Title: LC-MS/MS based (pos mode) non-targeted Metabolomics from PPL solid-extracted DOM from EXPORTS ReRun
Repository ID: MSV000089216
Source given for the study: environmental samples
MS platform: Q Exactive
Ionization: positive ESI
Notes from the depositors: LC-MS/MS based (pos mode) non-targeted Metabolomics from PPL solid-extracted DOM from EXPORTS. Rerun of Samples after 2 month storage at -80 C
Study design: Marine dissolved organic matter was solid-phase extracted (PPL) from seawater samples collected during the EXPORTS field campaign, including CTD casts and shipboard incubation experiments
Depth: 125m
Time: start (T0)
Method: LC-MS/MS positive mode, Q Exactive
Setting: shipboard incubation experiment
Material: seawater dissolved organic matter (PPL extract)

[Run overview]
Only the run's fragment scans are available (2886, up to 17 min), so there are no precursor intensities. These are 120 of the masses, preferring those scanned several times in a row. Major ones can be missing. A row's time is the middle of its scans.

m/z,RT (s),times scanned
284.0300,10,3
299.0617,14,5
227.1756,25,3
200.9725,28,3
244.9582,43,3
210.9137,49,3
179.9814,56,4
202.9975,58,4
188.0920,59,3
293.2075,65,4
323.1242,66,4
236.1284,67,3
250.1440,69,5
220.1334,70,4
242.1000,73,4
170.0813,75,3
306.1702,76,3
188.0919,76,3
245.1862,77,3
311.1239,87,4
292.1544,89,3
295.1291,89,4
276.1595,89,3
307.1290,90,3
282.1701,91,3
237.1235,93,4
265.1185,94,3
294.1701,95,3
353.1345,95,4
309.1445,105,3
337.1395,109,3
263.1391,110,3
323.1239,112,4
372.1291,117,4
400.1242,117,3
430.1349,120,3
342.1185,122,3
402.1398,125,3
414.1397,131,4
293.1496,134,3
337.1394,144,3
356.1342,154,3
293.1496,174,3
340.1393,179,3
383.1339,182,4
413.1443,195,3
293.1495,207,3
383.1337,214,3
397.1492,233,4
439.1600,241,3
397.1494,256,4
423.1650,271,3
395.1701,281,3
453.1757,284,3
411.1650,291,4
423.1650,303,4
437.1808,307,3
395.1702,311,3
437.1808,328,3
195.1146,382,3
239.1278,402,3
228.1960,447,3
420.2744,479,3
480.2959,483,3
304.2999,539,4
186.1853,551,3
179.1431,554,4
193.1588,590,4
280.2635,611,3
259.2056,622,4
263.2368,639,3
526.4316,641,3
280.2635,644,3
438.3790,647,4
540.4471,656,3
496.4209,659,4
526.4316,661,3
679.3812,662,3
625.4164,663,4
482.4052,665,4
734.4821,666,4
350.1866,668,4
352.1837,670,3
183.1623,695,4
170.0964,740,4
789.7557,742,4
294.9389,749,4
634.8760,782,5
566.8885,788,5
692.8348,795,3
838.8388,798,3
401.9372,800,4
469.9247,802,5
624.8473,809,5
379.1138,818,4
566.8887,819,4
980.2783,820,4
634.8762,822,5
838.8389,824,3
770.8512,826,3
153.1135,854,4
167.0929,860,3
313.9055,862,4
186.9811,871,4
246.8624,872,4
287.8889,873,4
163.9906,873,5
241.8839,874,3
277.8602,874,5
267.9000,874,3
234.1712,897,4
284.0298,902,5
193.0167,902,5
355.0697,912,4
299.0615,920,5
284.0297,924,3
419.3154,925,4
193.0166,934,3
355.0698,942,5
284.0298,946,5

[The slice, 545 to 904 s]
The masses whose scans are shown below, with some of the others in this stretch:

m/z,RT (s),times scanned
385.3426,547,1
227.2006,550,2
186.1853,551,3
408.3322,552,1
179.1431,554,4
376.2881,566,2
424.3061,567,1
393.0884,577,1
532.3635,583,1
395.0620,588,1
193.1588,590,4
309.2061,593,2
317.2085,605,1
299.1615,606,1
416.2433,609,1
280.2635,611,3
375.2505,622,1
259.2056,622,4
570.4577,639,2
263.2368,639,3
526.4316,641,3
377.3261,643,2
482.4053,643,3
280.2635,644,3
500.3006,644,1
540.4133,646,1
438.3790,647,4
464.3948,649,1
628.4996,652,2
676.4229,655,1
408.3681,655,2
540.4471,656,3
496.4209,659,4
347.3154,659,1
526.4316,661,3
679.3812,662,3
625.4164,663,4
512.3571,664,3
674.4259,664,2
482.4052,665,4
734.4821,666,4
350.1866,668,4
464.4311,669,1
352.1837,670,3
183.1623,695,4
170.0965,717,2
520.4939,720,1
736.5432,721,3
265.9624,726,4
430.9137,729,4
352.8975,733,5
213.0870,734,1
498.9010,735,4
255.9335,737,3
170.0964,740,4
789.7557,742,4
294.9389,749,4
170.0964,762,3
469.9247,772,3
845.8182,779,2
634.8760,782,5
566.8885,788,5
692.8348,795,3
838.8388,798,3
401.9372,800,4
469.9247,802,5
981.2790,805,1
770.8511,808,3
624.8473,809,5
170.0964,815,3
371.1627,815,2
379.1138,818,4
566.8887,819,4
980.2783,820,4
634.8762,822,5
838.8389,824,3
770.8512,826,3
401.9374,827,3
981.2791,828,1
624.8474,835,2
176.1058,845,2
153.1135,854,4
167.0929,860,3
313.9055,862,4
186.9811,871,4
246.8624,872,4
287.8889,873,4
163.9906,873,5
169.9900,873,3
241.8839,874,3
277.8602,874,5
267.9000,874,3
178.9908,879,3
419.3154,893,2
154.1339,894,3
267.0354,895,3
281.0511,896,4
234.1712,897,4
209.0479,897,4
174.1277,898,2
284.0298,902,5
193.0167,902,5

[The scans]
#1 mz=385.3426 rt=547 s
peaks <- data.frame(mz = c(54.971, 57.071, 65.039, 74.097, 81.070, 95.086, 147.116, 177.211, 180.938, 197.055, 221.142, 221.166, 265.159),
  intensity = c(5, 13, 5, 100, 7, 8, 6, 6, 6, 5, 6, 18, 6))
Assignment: Tentative composition C22H45N2O3+. Estimated probability 0.60.
Fragment ions:
57.071 C4H9+
65.039 C5H5+
74.097 C4H12N+
81.070 C6H9+
95.086 C7H11+
147.116 C11H15+

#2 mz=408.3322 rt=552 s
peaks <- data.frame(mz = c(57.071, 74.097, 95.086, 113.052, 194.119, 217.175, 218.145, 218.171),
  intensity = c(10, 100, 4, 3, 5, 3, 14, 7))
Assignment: Tentative composition C21H46NO6+. Estimated probability 0.57.
Fragment ions:
57.071 C4H9+
74.097 C4H12N+
95.086 C7H11+
194.119 C11H16NO2+

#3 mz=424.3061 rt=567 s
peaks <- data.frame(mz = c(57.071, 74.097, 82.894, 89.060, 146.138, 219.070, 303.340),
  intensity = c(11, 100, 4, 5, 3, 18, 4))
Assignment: Tentative composition C24H42NO5+. Estimated probability 0.85.
Fragment ions:
57.071 C4H9+
74.097 C4H12N+

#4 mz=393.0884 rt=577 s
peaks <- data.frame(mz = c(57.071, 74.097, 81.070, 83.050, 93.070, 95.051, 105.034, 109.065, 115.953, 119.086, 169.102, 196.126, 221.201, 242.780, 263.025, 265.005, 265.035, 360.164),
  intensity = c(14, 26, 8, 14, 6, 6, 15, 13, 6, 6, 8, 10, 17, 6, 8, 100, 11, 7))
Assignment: Low-mass fragments fit 169.102 C13H13+, 119.086 C9H11+, 109.065 C7H9O+, 93.070 C7H9+, 81.070 C6H9+.

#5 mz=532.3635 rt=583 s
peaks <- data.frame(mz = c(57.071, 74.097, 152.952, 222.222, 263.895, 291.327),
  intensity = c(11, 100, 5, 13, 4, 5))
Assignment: Tentative formulas, best first: C31H50NO6+ 0.28. Low-mass fragments fit 74.097 C4H12N+.

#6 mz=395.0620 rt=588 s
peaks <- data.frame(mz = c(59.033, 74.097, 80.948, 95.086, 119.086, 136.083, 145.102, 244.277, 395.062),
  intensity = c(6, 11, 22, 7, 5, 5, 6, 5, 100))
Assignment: Low-mass fragments fit 119.086 C9H11+, 95.086 C7H11+, 74.097 C4H12N+.

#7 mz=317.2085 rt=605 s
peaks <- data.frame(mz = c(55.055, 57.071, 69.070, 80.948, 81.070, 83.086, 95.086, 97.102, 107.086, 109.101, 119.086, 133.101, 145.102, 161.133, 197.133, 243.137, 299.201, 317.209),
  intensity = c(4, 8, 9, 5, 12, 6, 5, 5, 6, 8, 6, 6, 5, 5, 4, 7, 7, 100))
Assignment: Tentative composition C18H30NaO3+. This spectrum alone may not be enough to confirm it. Estimated probability 0.58.
Fragment ions:
55.055 C4H7+
57.071 C4H9+
69.070 C5H9+
81.070 C6H9+
83.086 C6H11+
95.086 C7H11+
97.102 C7H13+
107.086 C8H11+
109.101 C8H13+
119.086 C9H11+
133.101 C10H13+
145.102 C11H13+
161.133 C12H17+
197.133 C15H17+
317.209 precursor

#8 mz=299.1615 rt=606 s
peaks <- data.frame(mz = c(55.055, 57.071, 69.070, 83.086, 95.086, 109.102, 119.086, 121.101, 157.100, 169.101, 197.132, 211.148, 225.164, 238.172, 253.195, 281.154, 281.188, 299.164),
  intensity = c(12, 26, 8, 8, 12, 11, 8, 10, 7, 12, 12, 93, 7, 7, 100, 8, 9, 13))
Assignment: Composition C12H28O6P+; not identified further. A better scan would help confirm this. Much of the strong signal is not assigned to this ion.

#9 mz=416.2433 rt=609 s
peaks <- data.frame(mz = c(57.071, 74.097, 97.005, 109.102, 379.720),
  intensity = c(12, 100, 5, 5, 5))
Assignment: Tentative formulas, best first: C24H34NO5+ 0.45. Low-mass fragments fit 74.097 C4H12N+.

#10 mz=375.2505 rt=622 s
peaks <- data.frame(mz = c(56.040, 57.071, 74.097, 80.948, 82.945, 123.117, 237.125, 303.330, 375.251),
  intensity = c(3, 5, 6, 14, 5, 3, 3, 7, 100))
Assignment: Low-mass fragments fit 123.117 C9H15+, 74.097 C4H12N+.

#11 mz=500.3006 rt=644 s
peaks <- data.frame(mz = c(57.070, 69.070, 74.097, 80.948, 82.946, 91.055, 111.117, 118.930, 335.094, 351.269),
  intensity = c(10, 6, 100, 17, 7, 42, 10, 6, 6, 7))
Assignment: Tentative composition C29H42NO6+. Estimated probability 0.83.
Fragment ions:
57.070 C4H9+
69.070 C5H9+
74.097 C4H12N+
91.055 C7H7+
111.117 C8H15+
351.269 C25H35O+

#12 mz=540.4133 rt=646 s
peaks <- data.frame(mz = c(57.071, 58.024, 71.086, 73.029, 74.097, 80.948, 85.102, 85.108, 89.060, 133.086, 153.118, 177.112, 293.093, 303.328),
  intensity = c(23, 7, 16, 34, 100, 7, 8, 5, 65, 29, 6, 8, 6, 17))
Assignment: Low-mass fragments fit 133.086 C6H13O3+, 89.060 C4H9O2+, 74.097 C4H12N+, 73.029 C3H5O2+, 71.086 C5H11+. Possible markers: 133.086 (polyethylene glycol unit), 89.060 (polyethylene glycol unit).

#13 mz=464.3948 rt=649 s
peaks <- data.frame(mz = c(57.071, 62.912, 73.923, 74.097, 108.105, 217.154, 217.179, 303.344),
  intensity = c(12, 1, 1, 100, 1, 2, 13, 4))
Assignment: Tentative composition C25H54NO6+. This ion alone may not settle the call. Estimated probability 0.90.
Fragment ions:
57.071 C4H9+
74.097 C4H12N+

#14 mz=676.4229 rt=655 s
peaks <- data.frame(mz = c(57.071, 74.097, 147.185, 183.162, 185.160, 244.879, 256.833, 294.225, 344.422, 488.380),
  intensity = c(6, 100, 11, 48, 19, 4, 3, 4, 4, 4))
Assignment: Low-mass fragments fit 74.097 C4H12N+, 57.071 C4H9+.

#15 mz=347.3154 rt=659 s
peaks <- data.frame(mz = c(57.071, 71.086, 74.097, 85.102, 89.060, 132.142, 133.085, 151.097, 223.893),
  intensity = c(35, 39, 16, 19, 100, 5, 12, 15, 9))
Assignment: Likely 2-[2-(2-tetradecoxyethoxy)ethoxy]ethanol, CCCCCCCCCCCCCCOCCOCCOCCO or a close isomer (C20H42O4, [M+H]+). Estimated probability 0.70.
Fragment ions:
57.071 C4H9+
71.086 C5H11+
85.102 C6H13+
151.097 C6H15O4+

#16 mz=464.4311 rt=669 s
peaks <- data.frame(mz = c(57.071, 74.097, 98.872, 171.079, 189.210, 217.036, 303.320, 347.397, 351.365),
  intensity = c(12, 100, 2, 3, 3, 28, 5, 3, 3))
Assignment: Low-mass fragments fit 74.097 C4H12N+, 57.071 C4H9+.

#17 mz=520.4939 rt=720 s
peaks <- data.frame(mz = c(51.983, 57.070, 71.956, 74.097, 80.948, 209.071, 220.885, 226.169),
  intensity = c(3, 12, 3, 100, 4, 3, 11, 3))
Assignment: Low-mass fragments fit 74.097 C4H12N+, 57.070 C4H9+.

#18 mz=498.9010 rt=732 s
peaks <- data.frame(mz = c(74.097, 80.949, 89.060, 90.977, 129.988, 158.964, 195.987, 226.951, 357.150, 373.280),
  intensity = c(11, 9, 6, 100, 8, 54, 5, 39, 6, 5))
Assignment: Reads as salt cluster ion. Estimated probability 0.96.

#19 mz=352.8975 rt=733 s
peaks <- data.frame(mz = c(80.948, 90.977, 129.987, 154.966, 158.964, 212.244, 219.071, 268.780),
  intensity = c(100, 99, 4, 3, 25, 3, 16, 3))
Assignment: Reads as inorganic or metal-containing ion. Estimated probability 0.80.

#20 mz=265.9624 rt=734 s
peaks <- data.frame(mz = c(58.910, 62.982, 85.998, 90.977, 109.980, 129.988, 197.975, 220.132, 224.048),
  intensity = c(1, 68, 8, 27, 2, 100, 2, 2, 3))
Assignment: Reads as inorganic or metal-containing ion. Estimated probability 0.80.

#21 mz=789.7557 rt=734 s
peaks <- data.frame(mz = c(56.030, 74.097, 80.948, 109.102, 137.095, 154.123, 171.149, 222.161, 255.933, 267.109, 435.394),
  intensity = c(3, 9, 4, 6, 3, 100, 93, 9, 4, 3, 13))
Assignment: Low-mass fragments fit 171.149 C9H19N2O+, 154.123 C9H16NO+, 109.102 C8H13+, 74.097 C4H12N+.

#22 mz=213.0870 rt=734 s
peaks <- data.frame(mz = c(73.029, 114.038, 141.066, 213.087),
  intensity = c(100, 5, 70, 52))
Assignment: C9H13N2O4+; most likely C9H12N2O4 as [M+H]+. No structure assigned. Estimated probability 0.89.
Fragment ions:
73.029 C3H5O2+
141.066 C6H9N2O2+
213.087 precursor

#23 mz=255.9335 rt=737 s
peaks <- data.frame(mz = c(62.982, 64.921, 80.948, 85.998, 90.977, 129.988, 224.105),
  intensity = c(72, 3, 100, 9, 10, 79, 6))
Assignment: Reads as inorganic or metal-containing ion. Estimated probability 0.80.

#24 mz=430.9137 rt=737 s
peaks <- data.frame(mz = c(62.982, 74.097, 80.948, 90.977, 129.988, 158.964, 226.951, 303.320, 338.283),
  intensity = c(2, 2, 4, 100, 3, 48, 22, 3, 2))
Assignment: Reads as salt cluster ion. Estimated probability 0.84.

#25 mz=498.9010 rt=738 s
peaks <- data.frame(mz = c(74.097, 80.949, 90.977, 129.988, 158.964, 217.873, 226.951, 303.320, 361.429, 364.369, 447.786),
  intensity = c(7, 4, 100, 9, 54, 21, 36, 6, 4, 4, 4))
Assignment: Reads as salt cluster ion. Estimated probability 0.96.

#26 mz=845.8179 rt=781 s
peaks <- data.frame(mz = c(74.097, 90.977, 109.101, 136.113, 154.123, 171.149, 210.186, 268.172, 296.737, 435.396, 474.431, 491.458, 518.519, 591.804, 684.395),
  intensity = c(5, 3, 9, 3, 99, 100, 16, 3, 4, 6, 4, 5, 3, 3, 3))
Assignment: Low-mass fragments fit 154.123 C9H16NO+, 109.101 C8H13+, 74.097 C4H12N+.

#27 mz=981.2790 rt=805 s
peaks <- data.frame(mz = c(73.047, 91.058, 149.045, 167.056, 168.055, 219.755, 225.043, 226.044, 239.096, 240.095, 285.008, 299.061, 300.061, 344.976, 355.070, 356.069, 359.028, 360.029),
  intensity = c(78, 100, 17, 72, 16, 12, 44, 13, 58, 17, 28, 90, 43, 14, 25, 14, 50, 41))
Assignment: Reads as siloxane background ion. Estimated probability 0.95.

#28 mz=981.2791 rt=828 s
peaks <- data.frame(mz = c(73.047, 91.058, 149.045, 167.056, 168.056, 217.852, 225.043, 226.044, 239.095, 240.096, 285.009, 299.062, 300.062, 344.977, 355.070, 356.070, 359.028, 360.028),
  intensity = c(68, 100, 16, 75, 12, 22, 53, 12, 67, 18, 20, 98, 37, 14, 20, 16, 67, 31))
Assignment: Reads as siloxane background ion. Estimated probability 0.95.

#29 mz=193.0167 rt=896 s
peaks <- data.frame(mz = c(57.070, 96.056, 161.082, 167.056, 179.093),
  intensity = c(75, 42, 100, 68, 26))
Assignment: Reads as siloxane background ion. A better scan would help confirm this. Estimated probability 0.93.

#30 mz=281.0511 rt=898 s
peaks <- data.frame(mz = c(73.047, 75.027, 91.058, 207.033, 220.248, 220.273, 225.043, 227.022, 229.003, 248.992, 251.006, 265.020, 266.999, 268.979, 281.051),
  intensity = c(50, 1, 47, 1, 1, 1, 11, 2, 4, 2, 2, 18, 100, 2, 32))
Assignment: Reads as siloxane background ion. Estimated probability 0.95.

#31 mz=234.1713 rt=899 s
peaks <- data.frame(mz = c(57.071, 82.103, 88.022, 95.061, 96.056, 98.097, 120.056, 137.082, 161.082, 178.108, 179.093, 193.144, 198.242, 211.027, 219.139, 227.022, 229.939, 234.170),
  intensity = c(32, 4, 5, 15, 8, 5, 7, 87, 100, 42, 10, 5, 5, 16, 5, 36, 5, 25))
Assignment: C12H20N5+; most likely C12H19N5 as [M+H]+. No structure assigned. Estimated probability 0.75.
Fragment ions:
57.071 C4H9+
95.061 C5H7N2+
96.056 C4H6N3+
98.097 C6H12N+
120.056 C6H6N3+
137.082 C6H9N4+
161.082 C8H9N4+
178.108 C8H12N5+
193.144 C10H17N4+
234.170 precursor

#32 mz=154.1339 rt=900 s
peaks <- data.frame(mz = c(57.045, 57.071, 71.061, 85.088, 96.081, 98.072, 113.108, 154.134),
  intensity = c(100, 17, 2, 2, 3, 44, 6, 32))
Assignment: C8H16N3+; most likely C8H15N3 as [M+H]+. No structure assigned. Estimated probability 0.89.
Fragment ions:
57.045 C2H5N2+
57.071 C4H9+
98.072 C4H8N3+
113.108 C6H13N2+
154.134 precursor

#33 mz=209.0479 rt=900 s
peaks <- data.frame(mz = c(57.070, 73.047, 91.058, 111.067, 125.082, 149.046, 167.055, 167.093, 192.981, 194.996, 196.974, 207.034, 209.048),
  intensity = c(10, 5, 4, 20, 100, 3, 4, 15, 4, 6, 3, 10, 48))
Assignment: Low-mass fragments fit 111.067 C4H7N4+, 57.070 C4H9+.

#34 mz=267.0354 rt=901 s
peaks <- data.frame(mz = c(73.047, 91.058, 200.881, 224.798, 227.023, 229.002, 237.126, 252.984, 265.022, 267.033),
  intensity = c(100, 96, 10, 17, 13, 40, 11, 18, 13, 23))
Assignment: Reads as iron adduct ion (FeC8H19O4S+). A better scan would help confirm this. Estimated probability 0.83.

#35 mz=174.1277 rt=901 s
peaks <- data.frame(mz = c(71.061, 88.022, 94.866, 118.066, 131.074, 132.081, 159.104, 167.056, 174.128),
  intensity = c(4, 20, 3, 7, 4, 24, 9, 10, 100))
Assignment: Tentatively 2,2,4-Trimethyl-1,2-dihydroquinoline, CC1=CC(C)(C)Nc2ccccc21 (C12H15N, [M+H]+). Estimated probability 0.69.
Fragment ions:
118.066 C8H8N+
131.074 C9H9N+•
132.081 C9H10N+
159.104 C11H13N+•
174.128 precursor
Chance of each structure for C12H15N [M+H]+:
2,2,4-Trimethyl-1,2-dihydroquinoline, CC1=CC(C)(C)Nc2ccccc21 0.69
something else 0.31

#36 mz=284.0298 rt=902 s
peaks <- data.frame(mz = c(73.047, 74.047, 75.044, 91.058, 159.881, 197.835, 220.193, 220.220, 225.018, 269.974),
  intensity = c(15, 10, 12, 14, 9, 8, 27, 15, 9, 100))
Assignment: Reads as inorganic or metal-containing ion. A better scan would help confirm this. Estimated probability 0.78.

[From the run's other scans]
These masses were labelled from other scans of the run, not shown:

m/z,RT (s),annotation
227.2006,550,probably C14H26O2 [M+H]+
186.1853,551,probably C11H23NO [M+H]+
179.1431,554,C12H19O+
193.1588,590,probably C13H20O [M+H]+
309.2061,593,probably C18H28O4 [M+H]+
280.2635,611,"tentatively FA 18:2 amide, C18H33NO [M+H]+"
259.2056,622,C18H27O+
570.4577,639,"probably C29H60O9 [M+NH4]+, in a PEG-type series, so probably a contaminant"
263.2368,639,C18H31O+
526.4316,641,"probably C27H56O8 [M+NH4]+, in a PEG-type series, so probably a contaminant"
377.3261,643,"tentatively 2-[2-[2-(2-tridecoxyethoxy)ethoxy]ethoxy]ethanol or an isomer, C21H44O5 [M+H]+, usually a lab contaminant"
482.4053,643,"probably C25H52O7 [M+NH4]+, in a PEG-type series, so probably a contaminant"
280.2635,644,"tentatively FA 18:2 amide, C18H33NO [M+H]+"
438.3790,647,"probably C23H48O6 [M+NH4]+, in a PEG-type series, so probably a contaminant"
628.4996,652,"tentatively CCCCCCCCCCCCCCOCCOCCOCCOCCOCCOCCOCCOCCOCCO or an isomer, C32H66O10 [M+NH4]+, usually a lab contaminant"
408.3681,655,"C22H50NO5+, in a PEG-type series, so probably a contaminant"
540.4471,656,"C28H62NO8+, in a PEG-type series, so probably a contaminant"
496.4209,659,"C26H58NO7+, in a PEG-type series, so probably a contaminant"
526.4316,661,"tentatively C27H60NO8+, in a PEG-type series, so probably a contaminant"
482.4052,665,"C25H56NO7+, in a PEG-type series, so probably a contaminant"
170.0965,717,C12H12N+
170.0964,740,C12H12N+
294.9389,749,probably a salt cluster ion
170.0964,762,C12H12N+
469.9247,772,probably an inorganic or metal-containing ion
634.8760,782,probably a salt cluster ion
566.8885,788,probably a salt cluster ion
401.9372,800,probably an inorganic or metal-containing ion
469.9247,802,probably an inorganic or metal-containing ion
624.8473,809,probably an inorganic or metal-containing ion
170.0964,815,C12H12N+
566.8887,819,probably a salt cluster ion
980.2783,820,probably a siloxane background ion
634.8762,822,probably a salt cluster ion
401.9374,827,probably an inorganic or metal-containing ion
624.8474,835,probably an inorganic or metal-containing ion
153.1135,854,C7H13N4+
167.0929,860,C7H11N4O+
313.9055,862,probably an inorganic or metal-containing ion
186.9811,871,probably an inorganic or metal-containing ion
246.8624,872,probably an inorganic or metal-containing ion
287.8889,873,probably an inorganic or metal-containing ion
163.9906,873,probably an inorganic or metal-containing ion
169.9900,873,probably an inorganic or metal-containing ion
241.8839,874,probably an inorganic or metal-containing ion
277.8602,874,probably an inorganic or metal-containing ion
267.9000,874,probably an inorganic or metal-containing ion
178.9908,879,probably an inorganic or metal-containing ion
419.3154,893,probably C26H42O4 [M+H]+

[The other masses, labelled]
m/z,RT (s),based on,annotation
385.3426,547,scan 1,tentatively C22H45N2O3+
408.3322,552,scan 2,tentatively C21H46NO6+
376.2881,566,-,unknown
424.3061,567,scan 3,tentatively C24H42NO5+
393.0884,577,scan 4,unknown
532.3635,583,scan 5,unknown
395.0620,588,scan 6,unknown
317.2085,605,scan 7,tentatively C18H30NaO3+
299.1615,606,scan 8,probably C12H28O6P+ (the spectrum may be mixed)
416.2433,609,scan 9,unknown
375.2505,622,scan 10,unknown
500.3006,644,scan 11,tentatively C29H42NO6+
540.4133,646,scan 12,unknown
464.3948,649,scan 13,tentatively C25H54NO6+
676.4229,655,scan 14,unknown
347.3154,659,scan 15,"likely 2-[2-(2-tetradecoxyethoxy)ethoxy]ethanol or an isomer, C20H42O4 [M+H]+, usually a lab contaminant"
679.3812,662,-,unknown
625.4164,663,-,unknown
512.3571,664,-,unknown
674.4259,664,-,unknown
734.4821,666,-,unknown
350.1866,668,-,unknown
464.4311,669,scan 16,unknown
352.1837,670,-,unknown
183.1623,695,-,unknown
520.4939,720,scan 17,unknown
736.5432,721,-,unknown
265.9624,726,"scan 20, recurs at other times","probably an inorganic or metal-containing ion (perhaps background, or a peak's tail)"
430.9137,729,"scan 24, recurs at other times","probably a salt cluster ion (perhaps background, or a peak's tail)"
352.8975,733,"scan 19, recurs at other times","probably an inorganic or metal-containing ion (perhaps background, or a peak's tail)"
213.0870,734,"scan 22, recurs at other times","probably C9H12N2O4 [M+H]+ (perhaps background, or a peak's tail)"
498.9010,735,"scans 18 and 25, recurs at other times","probably a salt cluster ion (perhaps background, or a peak's tail)"
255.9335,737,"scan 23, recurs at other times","probably an inorganic or metal-containing ion (perhaps background, or a peak's tail)"
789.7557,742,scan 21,unknown
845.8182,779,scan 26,unknown
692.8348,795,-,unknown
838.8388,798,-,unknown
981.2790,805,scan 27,probably a siloxane background ion
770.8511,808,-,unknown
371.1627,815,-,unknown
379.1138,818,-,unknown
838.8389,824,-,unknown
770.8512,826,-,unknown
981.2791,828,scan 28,probably a siloxane background ion
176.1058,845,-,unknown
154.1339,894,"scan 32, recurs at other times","probably C8H15N3 [M+H]+ (perhaps background, or a peak's tail)"
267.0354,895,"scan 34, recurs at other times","probably an iron adduct ion (perhaps background, or a peak's tail)"
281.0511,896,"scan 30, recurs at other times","probably a siloxane background ion (perhaps background, or a peak's tail)"
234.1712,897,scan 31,probably C12H19N5 [M+H]+
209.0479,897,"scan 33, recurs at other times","unknown (perhaps background, or a peak's tail)"
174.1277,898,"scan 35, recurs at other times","tentatively 2,2,4-Trimethyl-1,2-dihydroquinoline, C12H15N [M+H]+, usually a lab contaminant (perhaps background, or a peak's tail)"
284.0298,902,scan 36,probably an inorganic or metal-containing ion
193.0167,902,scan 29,probably a siloxane background ion